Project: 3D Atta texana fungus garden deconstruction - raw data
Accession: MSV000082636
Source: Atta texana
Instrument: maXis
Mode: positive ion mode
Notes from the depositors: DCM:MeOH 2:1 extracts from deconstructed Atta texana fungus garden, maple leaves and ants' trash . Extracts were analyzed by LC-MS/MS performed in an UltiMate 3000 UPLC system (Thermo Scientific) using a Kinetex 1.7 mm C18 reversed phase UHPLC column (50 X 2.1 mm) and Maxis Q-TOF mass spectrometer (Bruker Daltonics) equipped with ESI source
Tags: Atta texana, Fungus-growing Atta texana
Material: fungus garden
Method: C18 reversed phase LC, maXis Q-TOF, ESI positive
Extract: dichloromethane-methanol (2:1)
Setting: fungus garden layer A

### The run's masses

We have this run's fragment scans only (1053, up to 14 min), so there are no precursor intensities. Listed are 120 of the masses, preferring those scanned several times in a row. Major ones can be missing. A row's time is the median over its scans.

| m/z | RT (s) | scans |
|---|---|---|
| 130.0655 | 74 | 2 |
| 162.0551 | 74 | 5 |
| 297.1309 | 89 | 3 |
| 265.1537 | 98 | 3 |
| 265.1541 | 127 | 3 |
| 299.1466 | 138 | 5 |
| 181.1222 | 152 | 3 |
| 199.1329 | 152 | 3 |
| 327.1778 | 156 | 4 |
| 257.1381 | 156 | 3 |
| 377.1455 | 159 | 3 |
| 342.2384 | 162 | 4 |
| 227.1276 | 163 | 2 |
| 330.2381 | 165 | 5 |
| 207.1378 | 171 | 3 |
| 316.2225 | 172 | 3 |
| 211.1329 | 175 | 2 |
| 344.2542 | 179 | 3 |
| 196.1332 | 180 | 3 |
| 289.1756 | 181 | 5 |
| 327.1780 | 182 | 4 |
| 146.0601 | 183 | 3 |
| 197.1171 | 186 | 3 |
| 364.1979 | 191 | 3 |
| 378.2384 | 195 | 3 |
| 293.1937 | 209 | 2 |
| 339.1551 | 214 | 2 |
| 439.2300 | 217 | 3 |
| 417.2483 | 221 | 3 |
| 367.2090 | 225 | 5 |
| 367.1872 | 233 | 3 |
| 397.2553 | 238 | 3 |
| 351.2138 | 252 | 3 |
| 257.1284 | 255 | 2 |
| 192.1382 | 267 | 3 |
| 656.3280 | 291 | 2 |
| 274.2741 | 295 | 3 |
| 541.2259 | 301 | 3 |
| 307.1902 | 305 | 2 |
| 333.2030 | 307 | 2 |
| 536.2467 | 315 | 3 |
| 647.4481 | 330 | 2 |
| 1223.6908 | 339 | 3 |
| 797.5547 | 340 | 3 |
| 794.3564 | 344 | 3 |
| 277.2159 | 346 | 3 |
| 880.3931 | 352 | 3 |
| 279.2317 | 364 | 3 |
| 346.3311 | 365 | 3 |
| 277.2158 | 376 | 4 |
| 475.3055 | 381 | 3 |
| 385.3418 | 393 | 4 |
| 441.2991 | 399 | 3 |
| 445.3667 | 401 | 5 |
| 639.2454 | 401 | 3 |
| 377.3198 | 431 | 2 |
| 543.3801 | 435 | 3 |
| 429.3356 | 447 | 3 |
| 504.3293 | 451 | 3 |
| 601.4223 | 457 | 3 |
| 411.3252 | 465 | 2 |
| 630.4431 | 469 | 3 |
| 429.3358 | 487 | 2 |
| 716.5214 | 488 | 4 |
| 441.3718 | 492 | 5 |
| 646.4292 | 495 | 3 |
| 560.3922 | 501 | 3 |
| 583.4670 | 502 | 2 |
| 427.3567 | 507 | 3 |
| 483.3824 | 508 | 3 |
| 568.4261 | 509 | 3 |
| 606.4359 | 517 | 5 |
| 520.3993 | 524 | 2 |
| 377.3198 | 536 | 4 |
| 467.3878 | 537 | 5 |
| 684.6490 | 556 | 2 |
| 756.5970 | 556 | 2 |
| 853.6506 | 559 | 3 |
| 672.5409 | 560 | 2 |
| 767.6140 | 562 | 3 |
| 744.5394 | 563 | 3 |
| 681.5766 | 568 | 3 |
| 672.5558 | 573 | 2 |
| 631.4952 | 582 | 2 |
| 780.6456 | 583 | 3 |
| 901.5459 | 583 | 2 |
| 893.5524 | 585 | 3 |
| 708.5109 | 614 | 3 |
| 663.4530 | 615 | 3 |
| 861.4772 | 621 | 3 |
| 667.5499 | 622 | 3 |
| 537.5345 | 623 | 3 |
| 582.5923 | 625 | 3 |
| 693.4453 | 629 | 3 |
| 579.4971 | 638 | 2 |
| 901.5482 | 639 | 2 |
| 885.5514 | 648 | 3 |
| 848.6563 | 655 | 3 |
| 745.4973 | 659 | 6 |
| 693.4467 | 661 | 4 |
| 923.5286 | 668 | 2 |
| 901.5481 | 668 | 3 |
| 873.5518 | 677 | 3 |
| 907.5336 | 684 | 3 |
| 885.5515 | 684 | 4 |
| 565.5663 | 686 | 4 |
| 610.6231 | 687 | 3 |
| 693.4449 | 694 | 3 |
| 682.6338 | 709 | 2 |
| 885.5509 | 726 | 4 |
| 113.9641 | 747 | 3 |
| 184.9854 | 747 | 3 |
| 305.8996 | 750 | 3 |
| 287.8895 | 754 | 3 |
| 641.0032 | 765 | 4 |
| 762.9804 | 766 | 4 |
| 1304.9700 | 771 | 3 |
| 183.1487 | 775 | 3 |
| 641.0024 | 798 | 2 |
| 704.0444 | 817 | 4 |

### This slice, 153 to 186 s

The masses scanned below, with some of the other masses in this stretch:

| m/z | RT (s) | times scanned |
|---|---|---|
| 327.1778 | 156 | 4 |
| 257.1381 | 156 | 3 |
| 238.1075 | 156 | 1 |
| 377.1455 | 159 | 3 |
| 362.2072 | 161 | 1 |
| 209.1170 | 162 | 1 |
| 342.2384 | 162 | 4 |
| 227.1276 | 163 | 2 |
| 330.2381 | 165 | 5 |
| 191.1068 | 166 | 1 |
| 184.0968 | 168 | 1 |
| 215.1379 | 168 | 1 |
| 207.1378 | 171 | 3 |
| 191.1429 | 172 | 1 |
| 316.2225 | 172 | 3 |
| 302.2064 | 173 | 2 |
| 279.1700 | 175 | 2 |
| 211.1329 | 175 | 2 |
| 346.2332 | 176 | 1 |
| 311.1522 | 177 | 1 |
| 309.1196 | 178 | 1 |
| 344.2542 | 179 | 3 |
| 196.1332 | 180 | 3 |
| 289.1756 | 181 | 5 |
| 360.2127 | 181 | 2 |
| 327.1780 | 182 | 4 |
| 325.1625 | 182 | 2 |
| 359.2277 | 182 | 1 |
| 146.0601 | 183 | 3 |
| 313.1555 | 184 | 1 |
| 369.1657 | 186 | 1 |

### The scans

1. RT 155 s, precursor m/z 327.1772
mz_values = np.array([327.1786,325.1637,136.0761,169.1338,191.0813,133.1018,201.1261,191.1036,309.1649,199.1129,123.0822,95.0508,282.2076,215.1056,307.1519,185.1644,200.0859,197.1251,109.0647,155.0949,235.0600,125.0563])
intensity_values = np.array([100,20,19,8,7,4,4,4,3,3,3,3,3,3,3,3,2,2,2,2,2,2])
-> Ion formula probably C16H24N4NaO2+. This scan alone may not settle the call. Confidence 0.70.
Peaks:
109.0647 C7H9O+
133.1018 C10H13+
136.0761 C8H10NO+
169.1338 C9H17N2O+
185.1644 C10H21N2O+
191.0813 C10H11N2O2+
191.1036 C10H16NaO2+
197.1251 C8H18N2NaO2+
201.1261 C12H15N3+•
215.1056 C14H15O2+
327.1786 precursor

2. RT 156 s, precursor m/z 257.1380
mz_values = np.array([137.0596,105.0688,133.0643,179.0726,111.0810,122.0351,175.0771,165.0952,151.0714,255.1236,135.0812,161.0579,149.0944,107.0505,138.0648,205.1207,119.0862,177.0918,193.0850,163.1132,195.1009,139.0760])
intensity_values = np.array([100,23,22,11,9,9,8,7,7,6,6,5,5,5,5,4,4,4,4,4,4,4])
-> Ion formula probably C13H21O5+. This scan alone may not settle the call. Confidence 0.81.
Peaks:
105.0688 C8H9+
111.0810 C7H11O+
119.0862 C9H11+
133.0643 C9H9O+
135.0812 C9H11O+
137.0596 C8H9O2+
177.0918 C11H13O2+
193.0850 C11H13O3+

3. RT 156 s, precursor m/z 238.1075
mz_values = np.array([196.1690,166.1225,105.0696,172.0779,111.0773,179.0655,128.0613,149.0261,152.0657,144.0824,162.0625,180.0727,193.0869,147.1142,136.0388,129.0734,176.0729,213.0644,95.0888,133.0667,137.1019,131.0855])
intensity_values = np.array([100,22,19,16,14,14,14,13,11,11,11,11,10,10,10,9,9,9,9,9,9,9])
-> Ion formula probably C12H16NO4+. Some main peaks are unassigned, so the spectrum may be mixed.

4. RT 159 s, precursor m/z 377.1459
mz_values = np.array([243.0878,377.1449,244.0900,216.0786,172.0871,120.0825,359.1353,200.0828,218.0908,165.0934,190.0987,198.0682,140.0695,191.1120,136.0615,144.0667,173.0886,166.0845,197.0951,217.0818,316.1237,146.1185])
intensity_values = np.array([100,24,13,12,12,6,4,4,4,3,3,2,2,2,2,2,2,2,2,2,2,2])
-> Best structure, with high confidence: Riboflavin, Cc1cc2nc3c(=O)[nH]c(=O)nc-3n(CC(O)C(O)C(O)CO)c2cc1C (C17H20N4O6, [M+H]+). Confidence 0.92. Likely class: Pteridines and derivatives.
Possible structures for C17H20N4O6 [M+H]+ (probability):
Riboflavin, Cc1cc2nc3c(=O)[nH]c(=O)nc-3n(CC(O)C(O)C(O)CO)c2cc1C (92%)
none of these (8%)
Peaks:
172.0871 C10H10N3+
216.0786 C13H12O3+•
243.0878 C12H11N4O2+ from *n1c2nc(=O)[nH]c(=O)c-2nc2cc(C)c(C)cc21
377.1449 precursor

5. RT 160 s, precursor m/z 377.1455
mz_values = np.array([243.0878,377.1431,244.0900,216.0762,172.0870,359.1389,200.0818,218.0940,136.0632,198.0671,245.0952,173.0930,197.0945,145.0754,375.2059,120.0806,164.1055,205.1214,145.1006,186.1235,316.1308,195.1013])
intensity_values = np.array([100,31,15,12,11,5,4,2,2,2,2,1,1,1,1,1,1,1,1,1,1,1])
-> Level 3: C17H20N4O6 | [M+H]+ | Riboflavin or isomer | Cc1cc2nc3c(=O)[nH]c(=O)nc-3n(CC(O)C(O)C(O)CO)c2cc1C. Belongs to Organoheterocyclic compounds > Pteridines and derivatives.
Peaks:
172.0870 C10H10N3+
200.0818 C11H10N3O+
243.0878 C12H11N4O2+
377.1431 precursor

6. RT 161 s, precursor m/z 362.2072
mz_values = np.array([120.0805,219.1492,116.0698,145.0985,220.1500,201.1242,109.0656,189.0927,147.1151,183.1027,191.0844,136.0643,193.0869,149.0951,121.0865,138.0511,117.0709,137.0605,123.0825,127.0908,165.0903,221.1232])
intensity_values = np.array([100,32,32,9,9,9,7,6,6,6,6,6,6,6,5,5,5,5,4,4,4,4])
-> Ion C19H28N3O4+, likely [M+H]+ of C19H27N3O4; structure open. Confidence 0.79. Likely class: Carboxylic acids and derivatives.
Possible structures for C19H27N3O4 [M+H]+ (probability):
Phe-Val-Pro, CC(C)C(NC(=O)C(N)Cc1ccccc1)C(=O)N1CCCC1C(=O)O (20%)
Val-Phe-Pro, CC(C)C(N)C(=O)NC(Cc1ccccc1)C(=O)N1CCCC1C(=O)O (11%)
none of these (69%)
Peaks:
109.0656 C7H9O+
116.0698 C5H10NO2+
120.0805 C8H10N+
137.0605 C8H9O2+
149.0951 C10H13O+
165.0903 C10H13O2+
191.0844 C15H11+
201.1242 C9H17N2O3+
219.1492 C13H19N2O+

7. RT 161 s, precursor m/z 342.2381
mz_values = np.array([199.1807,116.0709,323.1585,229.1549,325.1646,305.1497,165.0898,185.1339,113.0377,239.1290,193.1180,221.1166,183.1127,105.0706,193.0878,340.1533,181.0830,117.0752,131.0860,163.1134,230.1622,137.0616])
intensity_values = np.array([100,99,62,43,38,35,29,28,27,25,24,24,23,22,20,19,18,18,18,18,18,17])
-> Ion C17H32N3O4+, likely [M+H]+ of C17H31N3O4; structure open.

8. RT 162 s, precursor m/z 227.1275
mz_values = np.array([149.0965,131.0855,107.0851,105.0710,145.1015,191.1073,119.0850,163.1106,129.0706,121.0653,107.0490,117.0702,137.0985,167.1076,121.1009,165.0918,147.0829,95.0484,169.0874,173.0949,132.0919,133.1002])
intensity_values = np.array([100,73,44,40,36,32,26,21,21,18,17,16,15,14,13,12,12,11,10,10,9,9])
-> Tentative: 12-hydroxyjasmonic acid (C12H18O4, [M+H]+), O=C(O)CC1CCC(=O)C1CC=CCCO, or a close isomer. Compound class: Lipids and lipid-like molecules > Fatty Acyls.
Peaks:
95.0484 C6H7O+
107.0490 C7H7O+
107.0851 C8H11+
117.0702 C9H9+
119.0850 C9H11+
121.0653 C8H9O+
121.1009 C9H13+
129.0706 C10H9+
131.0855 C10H11+
145.1015 C11H13+
149.0965 C10H13O+ (C2H6O3 lost)
163.1106 C11H15O+ (CH2O2 + H2O lost)
165.0918 C10H13O2+ (C2H6O2 lost)
191.1073 C12H15O2+ (2 H2O lost)

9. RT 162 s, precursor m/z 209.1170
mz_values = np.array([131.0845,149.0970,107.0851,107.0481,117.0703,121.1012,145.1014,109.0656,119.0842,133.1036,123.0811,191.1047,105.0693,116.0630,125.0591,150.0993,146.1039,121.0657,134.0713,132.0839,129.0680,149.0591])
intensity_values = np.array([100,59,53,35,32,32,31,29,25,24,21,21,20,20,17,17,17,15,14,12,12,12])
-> Appears at about the same time as scan 8, and together they fit one molecule, C12H18O4, as [M+H]+ there and [M+H-H2O]+ here. The ion is then C12H17O3+.
Possible structures (probability):
acremine A, CC(C)(O)C=CC1=CC(=O)C(C)(O)CC1O as [M+H-H2O]+ (13%)
Oudenone, CCCC1CCC(=C2C(=O)CCC2=O)O1 as [M+H]+ (3%)
none of these (84%)
Peaks:
105.0693 C8H9+
107.0481 C7H7O+
107.0851 C8H11+
109.0656 C7H9O+
117.0703 C9H9+ (C3H8O3 lost)
121.1012 C9H13+ (C3H4O3 lost)
123.0811 C8H11O+ (C4H6O2 lost)
125.0591 C7H9O2+ (C5H8O lost)
131.0845 C10H11+ (C2H6O3 lost)
145.1014 C11H13+ (CH2O2 + H2O lost)
149.0591 C9H9O2+ (C3H8O lost)
149.0970 C10H13O+ (C2H4O2 lost)

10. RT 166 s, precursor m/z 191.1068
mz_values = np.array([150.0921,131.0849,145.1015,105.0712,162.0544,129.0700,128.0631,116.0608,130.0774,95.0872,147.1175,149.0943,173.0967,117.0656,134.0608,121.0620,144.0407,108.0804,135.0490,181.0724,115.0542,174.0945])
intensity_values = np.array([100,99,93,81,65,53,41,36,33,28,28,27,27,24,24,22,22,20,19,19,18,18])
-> Appears at about the same time as scan 8, and the two masses fit one molecule, C12H18O4, as [M+H]+ there and [M+H-2H2O]+ here. The ion is then C12H15O2+.

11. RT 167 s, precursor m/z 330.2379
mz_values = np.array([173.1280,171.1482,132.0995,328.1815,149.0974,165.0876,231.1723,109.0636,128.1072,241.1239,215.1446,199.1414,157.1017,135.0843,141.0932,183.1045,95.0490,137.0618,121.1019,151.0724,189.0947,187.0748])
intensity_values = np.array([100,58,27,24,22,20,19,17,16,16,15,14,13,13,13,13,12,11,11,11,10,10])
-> Ion C16H32N3O4+, likely [M+H]+ of C16H31N3O4; structure open. This scan alone may not settle the call. Confidence 0.87.
Possible structures for C16H31N3O4 [M+H]+ (probability):
Val-Val-Ile, CCC(C)C(NC(=O)C(NC(=O)C(N)C(C)C)C(C)C)C(=O)O (31%)
none of these (69%)
Peaks:
95.0490 C6H7O+
109.0636 C5H7N3+•
121.1019 C9H13+
128.1072 C7H14NO+
157.1017 C12H13+
165.0876 C5H13N2O4+
171.1482 C9H19N2O+
173.1280 C8H17N2O2+
183.1045 C13H13N+•
231.1723 C14H21N3+•

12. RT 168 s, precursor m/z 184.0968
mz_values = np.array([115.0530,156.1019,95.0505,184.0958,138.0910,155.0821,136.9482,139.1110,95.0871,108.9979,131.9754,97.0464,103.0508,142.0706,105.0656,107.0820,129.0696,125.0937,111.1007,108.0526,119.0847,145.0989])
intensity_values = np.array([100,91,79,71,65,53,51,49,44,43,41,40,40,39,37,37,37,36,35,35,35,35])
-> Ion formula probably C9H14NO3+.

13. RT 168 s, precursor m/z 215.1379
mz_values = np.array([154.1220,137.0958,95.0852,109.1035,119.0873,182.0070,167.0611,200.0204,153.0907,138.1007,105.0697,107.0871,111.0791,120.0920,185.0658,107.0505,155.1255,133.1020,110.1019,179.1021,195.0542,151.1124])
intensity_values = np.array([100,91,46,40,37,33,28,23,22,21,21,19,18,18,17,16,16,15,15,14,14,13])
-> Ion formula probably C10H19N2O3+. The call may need more than this one scan.

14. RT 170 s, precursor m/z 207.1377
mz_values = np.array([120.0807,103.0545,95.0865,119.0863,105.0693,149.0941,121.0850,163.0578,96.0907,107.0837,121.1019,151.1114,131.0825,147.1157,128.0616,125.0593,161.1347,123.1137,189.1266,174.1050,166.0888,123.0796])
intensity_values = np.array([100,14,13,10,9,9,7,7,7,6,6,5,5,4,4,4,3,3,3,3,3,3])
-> By mass alone: 121.1019 C9H13+, 105.0693 C8H9+, 103.0545 C8H7+.

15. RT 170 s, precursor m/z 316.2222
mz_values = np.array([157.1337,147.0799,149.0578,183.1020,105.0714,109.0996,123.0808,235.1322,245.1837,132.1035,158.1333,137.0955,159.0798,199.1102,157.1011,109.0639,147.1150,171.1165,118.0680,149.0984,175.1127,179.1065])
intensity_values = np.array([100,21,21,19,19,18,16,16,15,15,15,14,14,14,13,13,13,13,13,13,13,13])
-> Ion C15H30N3O4+, likely [M+H]+ of C15H29N3O4; structure open. This scan alone may not settle the call. Confidence 0.76.
Possible structures for C15H29N3O4 [M+H]+ (probability):
Leu-Ala-Leu, CC(C)CC(N)C(=O)NC(C)C(=O)NC(CC(C)C)C(=O)O (15%)
Ala-Leu-Leu, CC(C)CC(NC(=O)C(CC(C)C)NC(=O)C(C)N)C(=O)O (9%)
Ala-Ile-Ile, CCC(C)C(NC(=O)C(NC(=O)C(C)N)C(C)CC)C(=O)O (8%)
Ala-Leu-Ile, CCC(C)C(NC(=O)C(CC(C)C)NC(=O)C(C)N)C(=O)O (7%)
Ala-Ile-Leu, CCC(C)C(NC(=O)C(C)N)C(=O)NC(CC(C)C)C(=O)O (4%)
none of these (57%)
Peaks:
109.0639 C7H9O+
123.0808 C8H11O+
137.0955 C9H13O+
147.0799 C10H11O+
149.0578 C7H7N3O+•
157.1011 C12H13+
157.1337 C8H17N2O+
159.0798 C11H11O+
171.1165 C13H15+
183.1020 C10H15O3+

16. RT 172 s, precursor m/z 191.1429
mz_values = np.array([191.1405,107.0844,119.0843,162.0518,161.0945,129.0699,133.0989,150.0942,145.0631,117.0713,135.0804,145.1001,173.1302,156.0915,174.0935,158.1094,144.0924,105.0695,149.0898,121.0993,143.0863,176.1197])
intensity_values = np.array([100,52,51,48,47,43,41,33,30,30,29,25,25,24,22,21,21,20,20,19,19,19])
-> Precursor loses C2H6O to 145.1001, C4H8 to 135.0804. By mass alone: 135.0804 C9H11O+, 105.0695 C8H9+.

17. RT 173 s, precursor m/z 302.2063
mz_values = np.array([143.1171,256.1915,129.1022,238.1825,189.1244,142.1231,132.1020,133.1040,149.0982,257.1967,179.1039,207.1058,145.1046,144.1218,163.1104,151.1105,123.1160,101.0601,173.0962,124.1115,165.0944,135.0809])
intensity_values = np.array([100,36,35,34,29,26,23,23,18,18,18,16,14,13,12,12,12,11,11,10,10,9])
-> Ion formula probably C14H28N3O4+. This scan alone may not settle the call. Confidence 0.74.
Possible structures for C14H27N3O4 [M+H]+ (probability):
Gly-Ile-Ile, CCC(C)C(NC(=O)C(NC(=O)CN)C(C)CC)C(=O)O (9%)
Gly-Leu-Ile, CCC(C)C(NC(=O)C(CC(C)C)NC(=O)CN)C(=O)O (6%)
Gly-Ile-Leu, CCC(C)C(NC(=O)CN)C(=O)NC(CC(C)C)C(=O)O (5%)
none of these (80%)
Peaks:
101.0601 C5H9O2+
123.1160 C9H15+
124.1115 C8H14N+
129.1022 C6H13N2O+
132.1020 C6H14NO2+
135.0809 C9H11O+
142.1231 C8H16NO+
143.1171 C7H15N2O+
151.1105 C8H13N3+•
163.1104 C9H13N3+•
173.0962 C12H13O+

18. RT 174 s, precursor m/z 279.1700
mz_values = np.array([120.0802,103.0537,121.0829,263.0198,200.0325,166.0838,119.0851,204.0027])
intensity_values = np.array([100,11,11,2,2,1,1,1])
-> [M+H]+ of C15H22N2O3; a weak lead is 2-[[(2S)-2-amino-3-phenylpropanoyl]amino]hexanoic acid, CCCCC(NC(=O)C(N)Cc1ccccc1)C(=O)O or something close to it. Confidence 0.52. Likely class: Carboxylic acids and derivatives.
Peaks:
103.0537 C8H7+
120.0802 C8H10N+

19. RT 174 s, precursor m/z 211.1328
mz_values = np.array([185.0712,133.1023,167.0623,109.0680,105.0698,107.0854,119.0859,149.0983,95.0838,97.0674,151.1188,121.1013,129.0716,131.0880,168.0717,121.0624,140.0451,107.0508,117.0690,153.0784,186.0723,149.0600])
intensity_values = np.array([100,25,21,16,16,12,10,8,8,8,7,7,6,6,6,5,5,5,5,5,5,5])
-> Ion formula probably C12H19O3+. Some main peaks are unassigned, so the spectrum may be mixed.

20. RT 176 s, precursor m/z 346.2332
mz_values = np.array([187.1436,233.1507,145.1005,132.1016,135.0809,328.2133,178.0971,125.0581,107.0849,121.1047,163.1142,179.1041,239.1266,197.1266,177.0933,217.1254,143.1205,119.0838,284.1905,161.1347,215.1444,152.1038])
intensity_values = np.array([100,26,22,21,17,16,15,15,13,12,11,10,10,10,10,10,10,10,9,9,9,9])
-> Ion formula probably C16H32N3O5+. Confidence 0.60.
Possible structures for C16H31N3O5 [M+H]+ (probability):
Thr-Leu-Leu, CC(C)CC(NC(=O)C(CC(C)C)NC(=O)C(N)C(C)O)C(=O)O (14%)
Thr-Leu-Ile, CCC(C)C(NC(=O)C(CC(C)C)NC(=O)C(N)C(C)O)C(=O)O (12%)
Thr-Ile-Ile, CCC(C)C(NC(=O)C(NC(=O)C(N)C(C)O)C(C)CC)C(=O)O (10%)
Thr-Ile-Leu, CCC(C)C(NC(=O)C(N)C(C)O)C(=O)NC(CC(C)C)C(=O)O (7%)
none of these (57%)
Peaks:
107.0849 C8H11+
125.0581 C5H7N3O+•
132.1016 C6H14NO2+
135.0809 C9H11O+
145.1005 C11H13+
152.1038 C4H14N3O3+
178.0971 C9H12N3O+
187.1436 C9H19N2O2+
239.1266 C13H19O4+

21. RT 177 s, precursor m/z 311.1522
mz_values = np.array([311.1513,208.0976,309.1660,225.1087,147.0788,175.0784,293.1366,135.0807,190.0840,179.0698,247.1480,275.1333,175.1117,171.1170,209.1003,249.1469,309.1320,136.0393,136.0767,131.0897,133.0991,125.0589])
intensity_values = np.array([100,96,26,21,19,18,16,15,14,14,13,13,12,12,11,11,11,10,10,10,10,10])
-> Precursor loses C6H12O6 to 131.0897. By mass alone: 171.1170 C13H15+, 135.0807 C9H11O+.

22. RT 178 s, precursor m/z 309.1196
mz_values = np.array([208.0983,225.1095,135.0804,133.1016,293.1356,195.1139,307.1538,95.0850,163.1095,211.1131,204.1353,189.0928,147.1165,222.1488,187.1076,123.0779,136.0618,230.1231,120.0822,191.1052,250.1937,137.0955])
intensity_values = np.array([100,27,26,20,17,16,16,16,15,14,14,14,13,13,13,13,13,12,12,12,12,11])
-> By mass alone: 147.1165 C11H15+, 135.0804 C9H11O+, 133.1016 C10H13+, 95.0850 C7H11+.

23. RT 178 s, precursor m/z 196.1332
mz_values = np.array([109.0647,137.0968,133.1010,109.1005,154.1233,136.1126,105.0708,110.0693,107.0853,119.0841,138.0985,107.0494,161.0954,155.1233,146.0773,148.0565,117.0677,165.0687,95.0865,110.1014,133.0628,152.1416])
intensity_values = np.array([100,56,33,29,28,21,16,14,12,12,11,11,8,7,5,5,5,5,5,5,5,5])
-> Composition C11H18NO2+; not identified further. Confidence 1.00.
Peaks:
107.0494 C7H7O+ (C4H11NO lost)
107.0853 C8H11+ (C3H7NO2 lost)
109.0647 C7H9O+ (C4H9NO lost)
109.1005 C8H13+ (C3H5NO2 lost)
133.1010 C10H13+ (CH5NO2 lost)
136.1126 C9H14N+ (C2H4O2 lost)
137.0968 C9H13O+ (C2H5NO lost)
154.1233 C9H16NO+ (C2H2O lost)
161.0954 C11H13O+ (H2O + NH3 lost)

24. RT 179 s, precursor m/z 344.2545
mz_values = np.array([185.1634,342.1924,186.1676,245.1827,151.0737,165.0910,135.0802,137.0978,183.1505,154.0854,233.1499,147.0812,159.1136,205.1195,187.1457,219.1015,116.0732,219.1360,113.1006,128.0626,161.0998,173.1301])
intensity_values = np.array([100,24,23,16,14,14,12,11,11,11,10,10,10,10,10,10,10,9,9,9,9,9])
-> Ion formula probably C17H34N3O4+. This scan alone may not settle the call.

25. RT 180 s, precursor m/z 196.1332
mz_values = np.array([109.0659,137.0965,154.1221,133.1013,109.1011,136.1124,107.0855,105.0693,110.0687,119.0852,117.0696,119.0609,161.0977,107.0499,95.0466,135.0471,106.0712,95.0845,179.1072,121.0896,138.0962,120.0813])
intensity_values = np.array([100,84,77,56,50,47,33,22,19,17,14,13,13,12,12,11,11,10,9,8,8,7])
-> Composition C11H18NO2+; not identified further. Confidence 1.00.
Peaks:
95.0845 C7H11+
105.0693 C8H9+ (C3H9NO2 lost)
107.0499 C7H7O+ (C4H11NO lost)
107.0855 C8H11+ (C3H7NO2 lost)
109.1011 C8H13+ (C3H5NO2 lost)
117.0696 C9H9+
119.0852 C9H11+ (C2H7NO2 lost)
120.0813 C8H10N+ (C3H8O2 lost)
133.1013 C10H13+ (CH5NO2 lost)
136.1124 C9H14N+ (C2H4O2 lost)
137.0965 C9H13O+ (C2H5NO lost)
154.1221 C9H16NO+ (C2H2O lost)
179.1072 C11H15O2+ (NH3 lost)

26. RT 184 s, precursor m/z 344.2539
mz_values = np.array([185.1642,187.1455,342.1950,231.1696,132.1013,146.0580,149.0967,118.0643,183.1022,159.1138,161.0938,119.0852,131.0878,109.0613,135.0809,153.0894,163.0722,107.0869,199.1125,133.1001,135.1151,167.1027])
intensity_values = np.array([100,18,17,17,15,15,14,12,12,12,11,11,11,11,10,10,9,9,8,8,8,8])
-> Composition C17H34N3O4+; not identified further. This scan alone may not settle the call. Confidence 0.91.
Peaks:
109.0613 C2H9N2O3+
118.0643 C8H8N+
119.0852 C9H11+
132.1013 C6H14NO2+
135.0809 C9H11O+
149.0967 C10H13O+
161.0938 C9H11N3+•
167.1027 C5H15N2O4+
183.1022 C10H15O3+
185.1642 C10H21N2O+
231.1696 C11H23N2O3+

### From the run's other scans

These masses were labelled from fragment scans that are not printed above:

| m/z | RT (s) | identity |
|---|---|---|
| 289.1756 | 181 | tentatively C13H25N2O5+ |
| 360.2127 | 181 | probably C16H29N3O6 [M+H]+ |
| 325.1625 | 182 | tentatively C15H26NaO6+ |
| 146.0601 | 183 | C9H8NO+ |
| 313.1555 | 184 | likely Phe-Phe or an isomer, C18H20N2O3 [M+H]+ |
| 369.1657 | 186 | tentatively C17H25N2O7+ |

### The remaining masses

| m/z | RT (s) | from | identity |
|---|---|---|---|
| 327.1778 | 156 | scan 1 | tentatively C16H24N4NaO2+ |
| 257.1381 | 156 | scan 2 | tentatively C13H21O5+ |
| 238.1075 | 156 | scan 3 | tentatively C12H16NO4+ (the spectrum may be mixed) |
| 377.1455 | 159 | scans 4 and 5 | Riboflavin, C17H20N4O6 [M+H]+ |
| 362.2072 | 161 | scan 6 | probably C19H27N3O4 [M+H]+ |
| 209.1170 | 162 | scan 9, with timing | probably [M+H-H2O]+ of the molecule that gives 227.1276 (tentatively 12-hydroxyjasmonic acid or an isomer) |
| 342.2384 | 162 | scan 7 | probably C17H31N3O4 [M+H]+ |
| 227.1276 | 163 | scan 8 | tentatively 12-hydroxyjasmonic acid or an isomer, C12H18O4 [M+H]+ |
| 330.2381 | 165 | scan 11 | probably C16H31N3O4 [M+H]+ |
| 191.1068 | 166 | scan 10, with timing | probably [M+H-2H2O]+ of the molecule that gives 227.1276 (tentatively 12-hydroxyjasmonic acid or an isomer) |
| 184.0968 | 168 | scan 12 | tentatively C9H14NO3+ |
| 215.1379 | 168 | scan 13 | tentatively C10H19N2O3+ |
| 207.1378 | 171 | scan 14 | unassigned |
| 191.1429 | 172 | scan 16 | unassigned |
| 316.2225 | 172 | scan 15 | probably C15H29N3O4 [M+H]+ |
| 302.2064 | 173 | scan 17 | tentatively C14H28N3O4+ |
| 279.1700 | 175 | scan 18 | tentatively 2-[[(2S)-2-amino-3-phenylpropanoyl]amino]hexanoic acid or an isomer, C15H22N2O3 [M+H]+ |
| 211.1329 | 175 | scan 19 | tentatively C12H19O3+ (the spectrum may be mixed) |
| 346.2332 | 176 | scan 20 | tentatively C16H32N3O5+ |
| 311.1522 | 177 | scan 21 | unassigned |
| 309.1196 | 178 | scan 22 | unassigned |
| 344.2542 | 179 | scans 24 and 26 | tentatively C17H34N3O4+ |
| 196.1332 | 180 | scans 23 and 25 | C11H18NO2+ |
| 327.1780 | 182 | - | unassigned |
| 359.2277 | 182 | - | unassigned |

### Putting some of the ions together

- At 163 s, 3 masses probably come from one molecule, tentatively 12-hydroxyjasmonic acid or an isomer (C12H18O4): 227.1276 [M+H]+, 209.1170 [M+H-H2O]+ and 191.1068 [M+H-2H2O]+.